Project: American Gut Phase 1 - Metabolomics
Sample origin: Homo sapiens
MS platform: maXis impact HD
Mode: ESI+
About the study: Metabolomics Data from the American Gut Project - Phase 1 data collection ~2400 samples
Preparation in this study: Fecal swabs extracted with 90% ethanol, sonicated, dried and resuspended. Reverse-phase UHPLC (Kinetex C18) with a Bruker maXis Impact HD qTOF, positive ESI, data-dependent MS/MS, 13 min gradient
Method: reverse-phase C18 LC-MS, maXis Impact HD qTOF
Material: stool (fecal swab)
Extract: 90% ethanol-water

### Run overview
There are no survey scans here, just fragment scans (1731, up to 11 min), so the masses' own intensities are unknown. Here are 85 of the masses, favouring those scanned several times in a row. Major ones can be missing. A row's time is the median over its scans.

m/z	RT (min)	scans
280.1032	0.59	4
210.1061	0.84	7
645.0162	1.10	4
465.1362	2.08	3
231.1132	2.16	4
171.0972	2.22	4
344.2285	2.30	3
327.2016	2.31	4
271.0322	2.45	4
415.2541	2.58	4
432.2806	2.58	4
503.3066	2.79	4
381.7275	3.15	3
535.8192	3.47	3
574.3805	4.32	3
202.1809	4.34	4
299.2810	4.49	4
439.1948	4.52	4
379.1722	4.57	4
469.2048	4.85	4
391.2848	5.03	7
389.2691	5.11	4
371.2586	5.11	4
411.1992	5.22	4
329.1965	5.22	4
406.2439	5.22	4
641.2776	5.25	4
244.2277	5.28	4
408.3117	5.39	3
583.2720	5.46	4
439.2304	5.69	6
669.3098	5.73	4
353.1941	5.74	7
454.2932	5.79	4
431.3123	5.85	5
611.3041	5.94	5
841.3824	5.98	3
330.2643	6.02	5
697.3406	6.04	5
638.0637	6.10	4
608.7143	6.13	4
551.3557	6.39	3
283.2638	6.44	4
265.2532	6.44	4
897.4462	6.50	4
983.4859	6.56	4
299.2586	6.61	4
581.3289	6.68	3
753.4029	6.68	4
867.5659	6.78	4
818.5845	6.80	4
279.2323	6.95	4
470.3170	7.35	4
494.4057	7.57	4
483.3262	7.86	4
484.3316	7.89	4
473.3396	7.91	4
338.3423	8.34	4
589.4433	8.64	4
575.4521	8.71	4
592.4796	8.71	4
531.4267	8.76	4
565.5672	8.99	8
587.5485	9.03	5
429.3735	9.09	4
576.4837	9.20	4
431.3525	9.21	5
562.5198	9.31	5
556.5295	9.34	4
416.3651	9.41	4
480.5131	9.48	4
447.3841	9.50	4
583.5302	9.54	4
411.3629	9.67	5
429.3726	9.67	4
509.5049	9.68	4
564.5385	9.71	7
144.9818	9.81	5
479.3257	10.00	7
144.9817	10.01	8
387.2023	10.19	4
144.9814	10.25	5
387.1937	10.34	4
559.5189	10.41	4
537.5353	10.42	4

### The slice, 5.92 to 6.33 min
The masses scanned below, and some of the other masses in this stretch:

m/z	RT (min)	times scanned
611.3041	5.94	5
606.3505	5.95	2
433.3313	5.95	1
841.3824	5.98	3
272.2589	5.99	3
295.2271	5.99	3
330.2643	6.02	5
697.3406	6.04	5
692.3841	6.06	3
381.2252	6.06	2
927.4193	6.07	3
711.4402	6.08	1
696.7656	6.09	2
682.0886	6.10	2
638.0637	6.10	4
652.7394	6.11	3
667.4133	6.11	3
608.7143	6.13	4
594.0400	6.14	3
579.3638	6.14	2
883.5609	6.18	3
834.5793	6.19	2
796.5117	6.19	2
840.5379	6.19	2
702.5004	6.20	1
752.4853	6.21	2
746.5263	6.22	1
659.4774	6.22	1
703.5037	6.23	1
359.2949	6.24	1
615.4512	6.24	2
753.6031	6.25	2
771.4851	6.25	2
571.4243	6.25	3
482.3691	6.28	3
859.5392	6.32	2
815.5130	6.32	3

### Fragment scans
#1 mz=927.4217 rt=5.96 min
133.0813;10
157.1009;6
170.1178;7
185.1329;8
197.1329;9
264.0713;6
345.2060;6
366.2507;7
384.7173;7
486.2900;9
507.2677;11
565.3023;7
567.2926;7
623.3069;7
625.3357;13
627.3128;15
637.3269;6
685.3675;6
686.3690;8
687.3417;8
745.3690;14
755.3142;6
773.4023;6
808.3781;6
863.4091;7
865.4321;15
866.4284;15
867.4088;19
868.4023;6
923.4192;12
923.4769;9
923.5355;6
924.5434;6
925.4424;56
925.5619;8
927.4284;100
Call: Small ions: 170.1178 C9H16NO2+, 157.1009 C12H13+.

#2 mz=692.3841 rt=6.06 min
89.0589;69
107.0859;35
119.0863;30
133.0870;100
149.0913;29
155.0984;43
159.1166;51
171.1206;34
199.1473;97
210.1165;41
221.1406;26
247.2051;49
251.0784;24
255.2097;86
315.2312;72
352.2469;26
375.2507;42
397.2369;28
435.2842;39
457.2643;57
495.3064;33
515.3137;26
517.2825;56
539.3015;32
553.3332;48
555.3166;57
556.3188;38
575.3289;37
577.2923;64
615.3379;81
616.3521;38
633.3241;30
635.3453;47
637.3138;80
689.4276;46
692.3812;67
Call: Ion formula probably C33H58NO14+. A better scan would help confirm this.

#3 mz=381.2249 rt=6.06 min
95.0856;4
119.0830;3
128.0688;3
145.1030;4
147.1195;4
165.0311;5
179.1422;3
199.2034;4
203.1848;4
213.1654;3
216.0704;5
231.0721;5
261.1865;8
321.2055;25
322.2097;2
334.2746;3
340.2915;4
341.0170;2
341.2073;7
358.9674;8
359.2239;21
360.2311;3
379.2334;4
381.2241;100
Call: Ion formula probably C19H34NaO6+. A better scan would help confirm this.

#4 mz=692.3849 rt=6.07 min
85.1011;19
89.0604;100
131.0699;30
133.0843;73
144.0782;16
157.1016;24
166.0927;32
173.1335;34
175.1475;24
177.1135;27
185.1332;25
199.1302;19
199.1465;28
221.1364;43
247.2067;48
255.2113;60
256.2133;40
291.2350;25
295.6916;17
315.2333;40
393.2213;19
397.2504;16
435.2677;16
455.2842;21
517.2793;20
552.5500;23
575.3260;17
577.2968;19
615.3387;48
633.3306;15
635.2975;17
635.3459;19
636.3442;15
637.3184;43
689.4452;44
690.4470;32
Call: Ion formula probably C33H58NO14+. A better scan would help confirm this.

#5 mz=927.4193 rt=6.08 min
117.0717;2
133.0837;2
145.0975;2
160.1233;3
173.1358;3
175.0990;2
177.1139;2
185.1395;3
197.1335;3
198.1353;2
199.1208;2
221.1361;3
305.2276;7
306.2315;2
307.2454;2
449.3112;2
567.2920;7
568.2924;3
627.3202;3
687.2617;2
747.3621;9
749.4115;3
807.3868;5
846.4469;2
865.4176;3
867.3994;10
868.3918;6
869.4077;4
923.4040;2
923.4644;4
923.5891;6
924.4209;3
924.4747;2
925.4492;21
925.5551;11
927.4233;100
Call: Ion formula probably C43H68NaO20+. A better scan would help confirm this.

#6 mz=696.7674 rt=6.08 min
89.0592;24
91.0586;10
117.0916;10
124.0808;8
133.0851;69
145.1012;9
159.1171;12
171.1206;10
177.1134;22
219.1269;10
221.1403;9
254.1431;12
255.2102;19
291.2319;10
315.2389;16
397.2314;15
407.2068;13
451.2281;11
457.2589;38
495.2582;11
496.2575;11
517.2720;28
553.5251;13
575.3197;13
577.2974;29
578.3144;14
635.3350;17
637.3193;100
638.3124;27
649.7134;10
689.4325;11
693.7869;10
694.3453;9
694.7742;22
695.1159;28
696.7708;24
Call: Small ions: 159.1171 C12H15+, 145.1012 C11H13+, 89.0592 C4H9O2+.

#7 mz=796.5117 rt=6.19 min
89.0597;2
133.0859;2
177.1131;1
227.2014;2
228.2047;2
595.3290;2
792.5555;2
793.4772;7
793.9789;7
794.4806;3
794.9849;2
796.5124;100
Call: Small ions: 89.0597 C4H9O2+.

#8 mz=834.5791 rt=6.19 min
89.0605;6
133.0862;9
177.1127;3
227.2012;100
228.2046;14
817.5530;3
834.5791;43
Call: Likely CCCCCCCCCCCC(=O)OCCOCCOCCOCCOCCOCCOCCOCCOCCOCCOCCOCCOCCOCCO or a close isomer (C40H80O16, [M+NH4]+). (p = 0.76). Likely class: Fatty Acyls.
Fragment ions:
834.5791: C40H84NO16+ (precursor)
227.2012: C14H27O2+
89.0605: C4H9O2+

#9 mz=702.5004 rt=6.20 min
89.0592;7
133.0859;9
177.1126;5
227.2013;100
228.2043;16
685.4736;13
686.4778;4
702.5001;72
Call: Likely CCCCCCCCCCCC(=O)OCCOCCOCCOCCOCCOCCOCCOCCOCCOCCOCCO or a close isomer (C34H68O13, [M+NH4]+). (p = 0.76). Likely class: Fatty Acyls.
Fragment ions:
702.5001: C34H72NO13+ (precursor)
685.4736: C34H69O13+ (loss of NH3)
227.2013: C14H27O2+
89.0592: C4H9O2+

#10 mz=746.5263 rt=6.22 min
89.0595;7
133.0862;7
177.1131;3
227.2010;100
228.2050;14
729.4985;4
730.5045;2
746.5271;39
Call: Likely CCCCCCCCCCCC(=O)OCCOCCOCCOCCOCCOCCOCCOCCOCCOCCOCCOCCO or a close isomer (C36H72O14, [M+NH4]+). (p = 0.72).
Fragment ions:
746.5271: C36H76NO14+ (precursor)
729.4985: C36H73O14+ (loss of NH3)
227.2010: C14H27O2+
89.0595: C4H9O2+

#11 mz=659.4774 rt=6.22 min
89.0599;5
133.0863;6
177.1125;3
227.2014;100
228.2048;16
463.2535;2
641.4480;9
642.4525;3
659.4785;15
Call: Small ions: 89.0599 C4H9O2+. Candidate ion formulas, none certain: C34H67N4O6S+, score 0.49; C42H63N2O4+, score 0.23.

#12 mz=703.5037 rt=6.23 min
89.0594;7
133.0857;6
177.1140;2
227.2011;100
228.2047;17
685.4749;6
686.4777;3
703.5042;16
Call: C34H72NO13+; most likely C34H68O13 as [M+NH4]+. No structure assigned. The selected precursor is its M+1 isotope peak. (p = 0.82)

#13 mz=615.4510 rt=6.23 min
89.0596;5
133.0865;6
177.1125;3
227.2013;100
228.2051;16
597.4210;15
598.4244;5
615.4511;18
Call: Small ions: 89.0596 C4H9O2+.

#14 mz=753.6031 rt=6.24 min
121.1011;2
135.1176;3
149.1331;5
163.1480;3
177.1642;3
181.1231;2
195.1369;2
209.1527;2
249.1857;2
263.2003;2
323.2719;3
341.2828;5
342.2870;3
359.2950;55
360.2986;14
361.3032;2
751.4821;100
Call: The ion is C48H81O6+. Much of the strong signal is not assigned to this ion.

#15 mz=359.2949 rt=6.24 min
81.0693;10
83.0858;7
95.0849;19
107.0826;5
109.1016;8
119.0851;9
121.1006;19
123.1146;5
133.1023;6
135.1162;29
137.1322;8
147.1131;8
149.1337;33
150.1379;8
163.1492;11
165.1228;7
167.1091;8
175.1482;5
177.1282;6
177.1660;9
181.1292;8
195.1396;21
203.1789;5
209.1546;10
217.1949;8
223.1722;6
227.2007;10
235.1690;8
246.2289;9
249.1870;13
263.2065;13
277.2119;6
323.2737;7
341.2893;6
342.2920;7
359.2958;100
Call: The ion is C24H39O2+. A better scan would help confirm this.

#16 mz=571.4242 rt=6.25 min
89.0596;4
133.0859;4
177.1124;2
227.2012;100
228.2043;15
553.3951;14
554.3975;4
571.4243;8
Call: Candidate ion formulas, none certain: C36H56N2NaO2+, score 0.13.

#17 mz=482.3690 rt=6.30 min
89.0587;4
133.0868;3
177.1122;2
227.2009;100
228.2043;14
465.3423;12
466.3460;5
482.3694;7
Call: Likely CCCCCCCCCCCC(=O)OCCOCCOCCOCCOCCOCCO or a close isomer (C24H48O8, [M+NH4]+). (p = 0.77).
Fragment ions:
482.3694: C24H52NO8+ (precursor)
465.3423: C24H49O8+ (loss of NH3)
227.2009: C14H27O2+

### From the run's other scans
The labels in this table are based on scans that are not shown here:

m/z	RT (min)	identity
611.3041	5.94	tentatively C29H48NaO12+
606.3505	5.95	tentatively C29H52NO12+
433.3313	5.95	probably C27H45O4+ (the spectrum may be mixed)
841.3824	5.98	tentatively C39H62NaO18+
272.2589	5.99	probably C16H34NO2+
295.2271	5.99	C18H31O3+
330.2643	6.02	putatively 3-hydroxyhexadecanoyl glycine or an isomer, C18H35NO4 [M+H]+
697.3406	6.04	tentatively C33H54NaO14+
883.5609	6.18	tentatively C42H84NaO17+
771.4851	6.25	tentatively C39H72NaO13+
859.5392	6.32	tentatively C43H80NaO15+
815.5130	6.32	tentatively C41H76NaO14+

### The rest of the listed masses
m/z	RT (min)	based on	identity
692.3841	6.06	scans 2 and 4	tentatively C33H58NO14+
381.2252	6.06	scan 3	tentatively C19H34NaO6+
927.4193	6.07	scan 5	tentatively C43H68NaO20+
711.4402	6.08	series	likely an ethoxylated polymer, in a series 44.026 Da apart in neutral mass
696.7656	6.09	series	likely an ethoxylated polymer, in a series 44.026 Da apart in neutral mass
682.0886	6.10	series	likely an ethoxylated polymer, in a series 44.026 Da apart in neutral mass
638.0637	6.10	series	likely an ethoxylated polymer, in a series 44.026 Da apart in neutral mass
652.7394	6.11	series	likely an ethoxylated polymer, in a series 44.026 Da apart in neutral mass
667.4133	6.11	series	likely an ethoxylated polymer, in a series 44.026 Da apart in neutral mass
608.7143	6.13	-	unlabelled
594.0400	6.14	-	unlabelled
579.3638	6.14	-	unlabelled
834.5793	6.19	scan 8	likely CCCCCCCCCCCC(=O)OCCOCCOCCOCCOCCOCCOCCOCCOCCOCCOCCOCCOCCOCCO or an isomer, C40H80O16 [M+NH4]+, usually a lab contaminant
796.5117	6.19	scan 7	unlabelled
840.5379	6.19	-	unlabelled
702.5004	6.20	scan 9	likely CCCCCCCCCCCC(=O)OCCOCCOCCOCCOCCOCCOCCOCCOCCOCCOCCO or an isomer, C34H68O13 [M+NH4]+, usually a lab contaminant
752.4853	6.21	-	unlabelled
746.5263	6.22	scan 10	likely CCCCCCCCCCCC(=O)OCCOCCOCCOCCOCCOCCOCCOCCOCCOCCOCCOCCO or an isomer, C36H72O14 [M+NH4]+, usually a lab contaminant
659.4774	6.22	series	likely an ethoxylated polymer, in a series 44.026 Da apart in neutral mass
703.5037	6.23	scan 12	perhaps an isotope peak of C34H72NO13+, in a PEG-type series, so probably a contaminant
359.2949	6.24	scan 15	probably C24H39O2+
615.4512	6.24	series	likely an ethoxylated polymer, in a series 44.026 Da apart in neutral mass
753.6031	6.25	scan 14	probably C48H81O6+ (the spectrum may be mixed)
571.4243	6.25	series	likely an ethoxylated polymer, in a series 44.026 Da apart in neutral mass
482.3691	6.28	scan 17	likely CCCCCCCCCCCC(=O)OCCOCCOCCOCCOCCOCCO or an isomer, C24H48O8 [M+NH4]+, usually a lab contaminant